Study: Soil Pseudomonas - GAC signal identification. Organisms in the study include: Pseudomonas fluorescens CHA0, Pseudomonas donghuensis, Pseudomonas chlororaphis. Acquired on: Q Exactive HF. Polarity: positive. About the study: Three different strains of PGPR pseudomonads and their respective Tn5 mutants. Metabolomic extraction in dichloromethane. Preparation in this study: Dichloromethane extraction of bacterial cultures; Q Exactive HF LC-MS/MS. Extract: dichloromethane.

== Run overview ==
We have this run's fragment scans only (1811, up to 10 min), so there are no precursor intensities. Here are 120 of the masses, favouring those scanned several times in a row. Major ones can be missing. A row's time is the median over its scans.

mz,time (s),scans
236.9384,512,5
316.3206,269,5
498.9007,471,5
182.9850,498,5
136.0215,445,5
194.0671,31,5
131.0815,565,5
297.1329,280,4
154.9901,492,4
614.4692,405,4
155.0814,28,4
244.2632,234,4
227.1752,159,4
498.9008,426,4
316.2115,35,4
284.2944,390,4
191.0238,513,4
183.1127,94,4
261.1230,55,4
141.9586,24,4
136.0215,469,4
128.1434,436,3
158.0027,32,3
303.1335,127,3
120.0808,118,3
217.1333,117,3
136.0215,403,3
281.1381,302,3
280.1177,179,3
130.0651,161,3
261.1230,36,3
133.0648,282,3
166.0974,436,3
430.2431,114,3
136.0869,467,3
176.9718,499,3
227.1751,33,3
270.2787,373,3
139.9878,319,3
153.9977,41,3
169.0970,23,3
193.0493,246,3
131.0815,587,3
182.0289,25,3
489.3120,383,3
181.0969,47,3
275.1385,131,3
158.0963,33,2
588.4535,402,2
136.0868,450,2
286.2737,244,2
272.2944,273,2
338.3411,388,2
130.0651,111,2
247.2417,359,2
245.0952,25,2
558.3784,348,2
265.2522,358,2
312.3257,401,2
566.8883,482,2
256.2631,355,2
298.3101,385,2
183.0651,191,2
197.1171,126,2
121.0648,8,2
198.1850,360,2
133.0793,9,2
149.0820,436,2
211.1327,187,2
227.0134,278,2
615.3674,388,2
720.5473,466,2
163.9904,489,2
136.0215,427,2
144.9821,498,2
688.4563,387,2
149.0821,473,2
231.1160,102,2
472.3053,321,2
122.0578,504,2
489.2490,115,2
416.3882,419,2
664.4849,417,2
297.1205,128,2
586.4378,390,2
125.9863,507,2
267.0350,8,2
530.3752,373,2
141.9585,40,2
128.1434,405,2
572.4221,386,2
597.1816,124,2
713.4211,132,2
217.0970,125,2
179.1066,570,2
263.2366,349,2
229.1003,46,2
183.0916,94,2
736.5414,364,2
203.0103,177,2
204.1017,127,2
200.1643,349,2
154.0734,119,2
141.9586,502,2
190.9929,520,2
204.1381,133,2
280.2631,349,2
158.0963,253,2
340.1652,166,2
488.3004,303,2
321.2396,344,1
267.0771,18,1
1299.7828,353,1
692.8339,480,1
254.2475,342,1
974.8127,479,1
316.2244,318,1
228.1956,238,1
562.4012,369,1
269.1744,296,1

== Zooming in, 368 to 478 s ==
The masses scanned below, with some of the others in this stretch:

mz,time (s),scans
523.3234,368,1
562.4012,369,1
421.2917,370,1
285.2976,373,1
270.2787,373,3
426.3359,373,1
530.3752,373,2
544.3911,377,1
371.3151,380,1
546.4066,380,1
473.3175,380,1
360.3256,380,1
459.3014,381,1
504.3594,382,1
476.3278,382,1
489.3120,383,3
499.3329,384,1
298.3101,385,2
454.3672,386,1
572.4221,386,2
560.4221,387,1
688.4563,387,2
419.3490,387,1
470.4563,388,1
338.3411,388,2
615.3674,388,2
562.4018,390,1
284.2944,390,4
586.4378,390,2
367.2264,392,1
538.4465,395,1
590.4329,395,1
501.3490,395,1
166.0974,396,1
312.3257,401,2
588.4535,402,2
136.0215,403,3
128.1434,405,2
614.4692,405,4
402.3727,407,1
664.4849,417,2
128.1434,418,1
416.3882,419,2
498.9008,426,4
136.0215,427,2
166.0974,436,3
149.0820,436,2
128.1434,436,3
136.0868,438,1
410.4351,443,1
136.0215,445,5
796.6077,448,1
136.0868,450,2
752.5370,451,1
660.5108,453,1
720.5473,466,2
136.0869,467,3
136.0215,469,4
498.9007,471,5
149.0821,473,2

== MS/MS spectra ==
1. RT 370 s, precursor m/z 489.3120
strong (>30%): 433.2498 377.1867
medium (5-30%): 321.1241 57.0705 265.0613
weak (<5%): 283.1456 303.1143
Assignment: Ion C29H46O4P+, likely [M+H]+ of C29H45O4P; structure open. Estimated probability 0.89.
Ranked candidates for C29H45O4P [M+H]+:
  bis(2,4-ditert-butylphenyl) methyl phosphate, COP(=O)(Oc1ccc(C(C)(C)C)cc1C(C)(C)C)Oc1ccc(C(C)(C)C)cc1C(C)(C)C, p=0.25
  COP(O)Oc1c(-c2cc(C(C)(C)C)cc(C(C)(C)C)c2O)cc(C(C)(C)C)cc1C(C)(C)C, p=0.04
  other, p=0.71
Peak assignments:
  433.2498 = C25H38O4P+ (C4H8 lost)
  377.1867 = C21H30O4P+ (C8H16 lost)
  283.1456 = C15H24O3P+
  57.0705 = C4H9+

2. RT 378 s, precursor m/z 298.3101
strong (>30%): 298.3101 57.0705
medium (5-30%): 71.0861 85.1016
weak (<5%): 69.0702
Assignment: Composition C19H40NO+; not identified further. Estimated probability 1.00.
Peak assignments:
  298.3101 = C19H40NO+ (precursor)
  85.1016 = C6H13+
  71.0861 = C5H11+
  57.0705 = C4H9+

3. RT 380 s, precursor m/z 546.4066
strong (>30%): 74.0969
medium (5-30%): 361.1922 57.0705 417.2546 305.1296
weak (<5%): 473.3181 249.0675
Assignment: Low-mass fragments fit 74.0969 C4H12N+. Formula candidates: C33H57NO3P+ 0.18.

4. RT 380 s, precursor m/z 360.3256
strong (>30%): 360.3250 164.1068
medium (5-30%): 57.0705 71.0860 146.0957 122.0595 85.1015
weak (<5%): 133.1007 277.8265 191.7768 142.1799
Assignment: Composition C24H42NO+; not identified further. Estimated probability 0.99.
Peak assignments:
  360.3250 = C24H42NO+ (precursor)
  164.1068 = C10H14NO+ (C14H28 lost)
  146.0957 = C10H12N+
  133.1007 = C10H13+
  122.0595 = C7H8NO+
  85.1015 = C6H13+
  71.0860 = C5H11+
  57.0705 = C4H9+

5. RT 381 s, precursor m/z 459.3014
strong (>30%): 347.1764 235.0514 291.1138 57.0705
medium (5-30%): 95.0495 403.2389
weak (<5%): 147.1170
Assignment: Ion C28H44O3P+, likely [M+H]+ of C28H43O3P; structure open. Estimated probability 0.89. Likely class: Benzene and substituted derivatives.
Ranked candidates for C28H43O3P [M+H]+:
  bis(2,4-ditert-butylphenyl) hydrogen phosphite, CC(C)(C)c1ccc(OP(O)Oc2ccc(C(C)(C)C)cc2C(C)(C)C)c(C(C)(C)C)c1, p=0.49
  bis(3,5-ditert-butylphenyl) hydrogen phosphite, CC(C)(C)c1cc(OP(O)Oc2cc(C(C)(C)C)cc(C(C)(C)C)c2)cc(C(C)(C)C)c1, p=0.03
  bis(3,4-ditert-butylphenyl) hydrogen phosphite, CC(C)(C)c1ccc(OP(O)Oc2ccc(C(C)(C)C)c(C(C)(C)C)c2)cc1C(C)(C)C, p=0.03
  other, p=0.45
Peak assignments:
  403.2389 = C24H36O3P+ (C4H8 lost)
  347.1764 = C20H28O3P+ (C8H16 lost)
  291.1138 = C16H20O3P+ (C12H24 lost)
  235.0514 = C12H12O3P+
  57.0705 = C4H9+

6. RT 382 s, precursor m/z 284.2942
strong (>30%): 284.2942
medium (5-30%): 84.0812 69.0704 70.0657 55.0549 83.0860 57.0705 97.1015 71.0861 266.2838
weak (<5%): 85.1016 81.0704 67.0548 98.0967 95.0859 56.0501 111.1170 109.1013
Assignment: Ion C18H38NO+, likely [M+H]+ of C18H37NO; structure open. Estimated probability 0.90.
Ranked candidates for C18H37NO [M+H]+:
  N-octadecylidenehydroxylamine, CCCCCCCCCCCCCCCCCC=NO, p=0.18
  other, p=0.82
Peak assignments:
  284.2942 = C18H38NO+ (precursor)
  266.2838 = C18H36N+ (H2O lost)
  111.1170 = C8H15+ (C10H23NO lost)
  109.1013 = C8H13+
  98.0967 = C6H12N+ (C12H26O lost)
  97.1015 = C7H13+ (C11H25NO lost)
  95.0859 = C7H11+
  85.1016 = C6H13+ (C12H25NO lost)
  84.0812 = C5H10N+
  83.0860 = C6H11+
  81.0704 = C6H9+
  71.0861 = C5H11+
  70.0657 = C4H8N+
  69.0704 = C5H9+
  67.0548 = C5H7+
  57.0705 = C4H9+
  56.0501 = C3H6N+
  55.0549 = C4H7+

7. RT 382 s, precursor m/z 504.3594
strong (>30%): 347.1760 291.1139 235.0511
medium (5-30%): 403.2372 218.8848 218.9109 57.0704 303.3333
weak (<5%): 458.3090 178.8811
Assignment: Ion formula probably C30H51NO3P+. Another ion of the same compound would help confirm this.

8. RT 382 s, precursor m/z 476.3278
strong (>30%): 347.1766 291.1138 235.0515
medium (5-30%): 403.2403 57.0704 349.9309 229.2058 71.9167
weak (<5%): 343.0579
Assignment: Appears at about the same time as scan 5, and the two masses fit one molecule, C28H43O3P, as [M+H]+ there and [M+NH4]+ here. So this ion is probably C28H47NO3P+.
Ranked candidates for C28H43O3P [M+NH4]+:
  bis(2,4-ditert-butylphenyl) hydrogen phosphite, CC(C)(C)c1ccc(OP(O)Oc2ccc(C(C)(C)C)cc2C(C)(C)C)c(C(C)(C)C)c1, p=0.44
  other, p=0.56
Peak assignments:
  403.2403 = C24H36O3P+ (C4H11N lost)
  347.1766 = C20H28O3P+ (C8H19N lost)
  291.1138 = C16H20O3P+ (C12H27N lost)
  235.0515 = C12H12O3P+
  57.0704 = C4H9+

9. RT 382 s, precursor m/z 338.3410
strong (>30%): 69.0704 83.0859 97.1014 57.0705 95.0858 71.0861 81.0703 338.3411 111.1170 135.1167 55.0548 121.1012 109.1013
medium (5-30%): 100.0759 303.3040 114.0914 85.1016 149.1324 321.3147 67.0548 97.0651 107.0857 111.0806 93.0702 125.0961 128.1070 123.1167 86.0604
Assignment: Ion C22H44NO+, likely [M+H]+ of C22H43NO; structure open. Estimated probability 0.94. Likely class: Fatty Acyls.
Peak assignments:
  338.3411 = C22H44NO+ (precursor)
  321.3147 = C22H41O+ (NH3 lost)
  303.3040 = C22H39+ (H2O + NH3 lost)
  149.1324 = C11H17+
  135.1167 = C10H15+
  128.1070 = C7H14NO+
  125.0961 = C8H13O+
  123.1167 = C9H15+
  121.1012 = C9H13+
  114.0914 = C6H12NO+
  111.1170 = C8H15+
  111.0806 = C7H11O+
  109.1013 = C8H13+
  107.0857 = C8H11+
  100.0759 = C5H10NO+
  97.1014 = C7H13+
  97.0651 = C6H9O+
  95.0858 = C7H11+
  93.0702 = C7H9+
  86.0604 = C4H8NO+
  85.1016 = C6H13+
  83.0859 = C6H11+
  81.0703 = C6H9+
  71.0861 = C5H11+
  69.0704 = C5H9+
  67.0548 = C5H7+
  57.0705 = C4H9+
  55.0548 = C4H7+

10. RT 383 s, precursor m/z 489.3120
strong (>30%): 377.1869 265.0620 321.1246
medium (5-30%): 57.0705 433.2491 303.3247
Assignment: Ion C29H46O4P+, likely [M+H]+ of C29H45O4P; structure open. Estimated probability 0.95. Likely class: Organic phosphoric acids and derivatives.
Peak assignments:
  377.1869 = C21H30O4P+ (C8H16 lost)
  321.1246 = C17H22O4P+ (C12H24 lost)
  265.0620 = C13H14O4P+
  57.0705 = C4H9+

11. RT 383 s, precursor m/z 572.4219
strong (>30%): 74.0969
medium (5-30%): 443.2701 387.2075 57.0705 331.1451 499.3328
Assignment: Low-mass fragments fit 74.0969 C4H12N+. Formula candidates: C35H59NO3P+ 0.18.

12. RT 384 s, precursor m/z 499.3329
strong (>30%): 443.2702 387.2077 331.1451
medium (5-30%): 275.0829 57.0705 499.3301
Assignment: Ion formula probably C31H48O3P+. Estimated probability 0.59. Likely class: Benzene and substituted derivatives.
Peak assignments:
  499.3301 = C31H48O3P+ (precursor)
  443.2702 = C27H40O3P+ (C4H8 lost)
  387.2077 = C23H32O3P+ (C8H16 lost)
  331.1451 = C19H24O3P+ (C12H24 lost)
  275.0829 = C15H16O3P+
  57.0705 = C4H9+

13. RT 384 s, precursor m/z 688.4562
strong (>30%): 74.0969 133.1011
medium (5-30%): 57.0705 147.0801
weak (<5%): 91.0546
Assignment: Formula candidates: C43H62NO6+ 0.53; C35H66N3O8S+ 0.13. If C43H62NO6+: assigned ions: 147.0801 C10H11O+, 133.1011 C10H13+, 74.0969 C4H12N+, 57.0705 C4H9+.

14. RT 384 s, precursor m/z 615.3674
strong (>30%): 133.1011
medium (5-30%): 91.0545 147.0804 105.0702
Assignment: Formula candidates: C39H51O6+ 0.83. Top candidate: [M+H]+ of C39H50O6. If C39H51O6+: peaks explained: 147.0804 C10H11O+, 133.1011 C10H13+, 105.0702 C8H9+, 91.0545 C7H7+.

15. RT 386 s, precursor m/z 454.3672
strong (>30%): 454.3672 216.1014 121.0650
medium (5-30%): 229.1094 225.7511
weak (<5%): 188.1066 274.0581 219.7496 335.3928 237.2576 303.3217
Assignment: Formula candidates: C30H48NO2+ 0.79. Top candidate: [M+H]+ of C30H47NO2. If C30H48NO2+: fragment formulas: 237.2576 C17H33+, 216.1014 C13H14NO2+, 188.1066 C12H14NO+, 121.0650 C8H9O+.

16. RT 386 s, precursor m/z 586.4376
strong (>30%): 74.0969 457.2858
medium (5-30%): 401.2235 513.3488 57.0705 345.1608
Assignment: Low-mass fragments fit 74.0969 C4H12N+. Formula candidates: C36H61NO3P+ 0.17.

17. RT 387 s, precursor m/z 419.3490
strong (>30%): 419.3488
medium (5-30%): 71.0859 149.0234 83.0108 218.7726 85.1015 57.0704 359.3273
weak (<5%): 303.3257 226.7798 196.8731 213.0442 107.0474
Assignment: Ion formula probably C25H48NaO3+. Estimated probability 0.66.
Peak assignments:
  419.3488 = C25H48NaO3+ (precursor)
  107.0474 = C5H8NaO+
  85.1015 = C6H13+
  83.0108 = C2H4NaO2+
  71.0859 = C5H11+
  57.0704 = C4H9+

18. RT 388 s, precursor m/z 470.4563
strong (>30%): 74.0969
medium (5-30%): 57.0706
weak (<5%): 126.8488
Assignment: Composition C29H60NO3+; not identified further. Estimated probability 0.95.
Peak assignments:
  74.0969 = C4H12N+
  57.0706 = C4H9+

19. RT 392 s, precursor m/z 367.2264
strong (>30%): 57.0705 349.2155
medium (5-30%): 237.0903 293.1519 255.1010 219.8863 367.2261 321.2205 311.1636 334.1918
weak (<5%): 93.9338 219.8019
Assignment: Composition C24H31O3+; not identified further. Estimated probability 0.99.
Peak assignments:
  367.2261 = C24H31O3+ (precursor)
  349.2155 = C24H29O2+ (H2O lost)
  321.2205 = C23H29O+ (CH2O2 lost)
  311.1636 = C20H23O3+ (C4H8 lost)
  255.1010 = C16H15O3+ (C8H16 lost)
  237.0903 = C16H13O2+ (C8H18O lost)
  57.0705 = C4H9+

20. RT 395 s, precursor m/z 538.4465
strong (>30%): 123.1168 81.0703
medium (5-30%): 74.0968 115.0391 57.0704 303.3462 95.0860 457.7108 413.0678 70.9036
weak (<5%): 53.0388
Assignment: The ion is best explained as C32H60NO5+.
Peak assignments:
  123.1168 = C9H15+
  115.0391 = C5H7O3+
  95.0860 = C7H11+
  81.0703 = C6H9+
  57.0704 = C4H9+
  53.0388 = C4H5+

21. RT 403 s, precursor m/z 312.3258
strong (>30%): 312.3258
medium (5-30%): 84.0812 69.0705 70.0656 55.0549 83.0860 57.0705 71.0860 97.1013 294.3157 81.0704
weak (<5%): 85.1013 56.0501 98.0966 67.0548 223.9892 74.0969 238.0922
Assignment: Ion C20H42NO+, likely [M+H]+ of C20H41NO; structure open. Estimated probability 0.90.
Peak assignments:
  312.3258 = C20H42NO+ (precursor)
  294.3157 = C20H40N+ (H2O lost)
  98.0966 = C6H12N+
  97.1013 = C7H13+
  85.1013 = C6H13+
  84.0812 = C5H10N+
  83.0860 = C6H11+
  81.0704 = C6H9+
  74.0969 = C4H12N+
  71.0860 = C5H11+
  70.0656 = C4H8N+
  69.0705 = C5H9+
  67.0548 = C5H7+
  57.0705 = C4H9+
  56.0501 = C3H6N+
  55.0549 = C4H7+

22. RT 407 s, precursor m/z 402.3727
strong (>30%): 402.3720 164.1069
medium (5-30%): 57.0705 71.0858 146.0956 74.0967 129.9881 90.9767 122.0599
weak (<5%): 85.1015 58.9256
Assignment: Ion C27H48NO+, likely [M+H]+ of C27H47NO; structure open. Estimated probability 0.95.
Peak assignments:
  402.3720 = C27H48NO+ (precursor)
  164.1069 = C10H14NO+
  146.0956 = C10H12N+
  122.0599 = C7H8NO+
  85.1015 = C6H13+
  74.0967 = C4H12N+
  71.0858 = C5H11+
  57.0705 = C4H9+

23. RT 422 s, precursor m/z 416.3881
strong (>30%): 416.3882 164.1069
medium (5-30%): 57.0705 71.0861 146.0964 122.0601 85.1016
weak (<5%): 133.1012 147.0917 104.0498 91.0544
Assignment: Ion C28H50NO+, likely [M+H]+ of C28H49NO; structure open. Estimated probability 0.94.
Peak assignments:
  416.3882 = C28H50NO+ (precursor)
  164.1069 = C10H14NO+
  146.0964 = C10H12N+
  133.1012 = C10H13+
  122.0601 = C7H8NO+
  85.1016 = C6H13+
  71.0861 = C5H11+
  57.0705 = C4H9+

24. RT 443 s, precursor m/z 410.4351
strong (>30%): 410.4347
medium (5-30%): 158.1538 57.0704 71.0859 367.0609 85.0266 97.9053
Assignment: Ion C27H56NO+, likely [M+H]+ of C27H55NO; structure open. Estimated probability 0.94.
Ranked candidates for C27H55NO [M+H]+:
  N-octadecylnonanamide, CCCCCCCCCCCCCCCCCCNC(=O)CCCCCCCC, p=0.13
  other, p=0.87
Peak assignments:
  410.4347 = C27H56NO+ (precursor)
  158.1538 = C9H20NO+
  71.0859 = C5H11+
  57.0704 = C4H9+

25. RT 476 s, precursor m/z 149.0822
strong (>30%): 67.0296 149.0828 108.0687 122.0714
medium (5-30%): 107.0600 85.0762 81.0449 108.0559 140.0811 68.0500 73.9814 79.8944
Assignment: Composition C7H9N4+; not identified further. Estimated probability 1.00.
Peak assignments:
  149.0828 = C7H9N4+ (precursor)
  122.0714 = C6H8N3+ (HCN lost)
  108.0687 = C6H8N2+•
  108.0559 = C5H6N3+ (C2H3N lost)
  107.0600 = C6H7N2+ (CH2N2 lost)
  81.0449 = C4H5N2+ (C3H4N2 lost)
  68.0500 = C4H6N+ (C3H3N3 lost)
  67.0296 = C3H3N2+ (C4H6N2 lost)

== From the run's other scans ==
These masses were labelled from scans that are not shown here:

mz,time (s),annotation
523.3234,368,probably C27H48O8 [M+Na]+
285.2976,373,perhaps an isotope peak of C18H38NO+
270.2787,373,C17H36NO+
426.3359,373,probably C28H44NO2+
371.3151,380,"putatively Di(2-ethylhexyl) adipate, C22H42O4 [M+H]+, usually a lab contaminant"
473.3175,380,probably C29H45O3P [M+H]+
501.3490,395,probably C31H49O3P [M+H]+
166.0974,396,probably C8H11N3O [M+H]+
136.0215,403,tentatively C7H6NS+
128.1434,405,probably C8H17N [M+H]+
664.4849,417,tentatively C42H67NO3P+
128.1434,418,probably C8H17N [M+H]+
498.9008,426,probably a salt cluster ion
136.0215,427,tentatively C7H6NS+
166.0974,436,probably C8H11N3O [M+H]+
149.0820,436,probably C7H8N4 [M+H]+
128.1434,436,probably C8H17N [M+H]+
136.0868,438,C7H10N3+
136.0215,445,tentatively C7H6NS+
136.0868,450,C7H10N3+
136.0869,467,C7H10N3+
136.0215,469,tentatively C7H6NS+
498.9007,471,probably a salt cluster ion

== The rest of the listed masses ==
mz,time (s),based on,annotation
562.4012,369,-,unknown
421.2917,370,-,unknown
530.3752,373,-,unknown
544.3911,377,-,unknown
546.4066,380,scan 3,unknown
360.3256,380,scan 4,C24H42NO+
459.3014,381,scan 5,probably C28H43O3P [M+H]+
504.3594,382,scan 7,tentatively C30H51NO3P+
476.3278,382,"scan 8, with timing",probably [M+NH4]+ of the molecule that gives 459.3014 (C28H43O3P)
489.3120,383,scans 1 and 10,probably C29H45O4P [M+H]+
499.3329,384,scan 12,tentatively C31H48O3P+
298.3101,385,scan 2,C19H40NO+
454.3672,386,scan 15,unknown
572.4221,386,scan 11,unknown
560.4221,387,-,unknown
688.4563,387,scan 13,unknown
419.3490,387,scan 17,tentatively C25H48NaO3+
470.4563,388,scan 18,C29H60NO3+
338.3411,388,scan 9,probably C22H43NO [M+H]+
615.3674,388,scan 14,unknown
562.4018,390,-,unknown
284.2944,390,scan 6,probably C18H37NO [M+H]+
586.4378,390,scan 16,unknown
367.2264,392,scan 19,C24H31O3+
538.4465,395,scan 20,C32H60NO5+
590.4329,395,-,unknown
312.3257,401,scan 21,probably C20H41NO [M+H]+
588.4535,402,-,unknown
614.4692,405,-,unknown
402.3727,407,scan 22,probably C27H47NO [M+H]+
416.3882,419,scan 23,probably C28H49NO [M+H]+
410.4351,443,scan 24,probably C27H55NO [M+H]+
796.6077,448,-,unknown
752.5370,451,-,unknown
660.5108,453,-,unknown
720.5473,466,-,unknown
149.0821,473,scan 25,C7H9N4+

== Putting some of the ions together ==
- At 381 s, 2 masses probably come from one molecule, C28H43O3P: 459.3014 [M+H]+ and 476.3278 [M+NH4]+.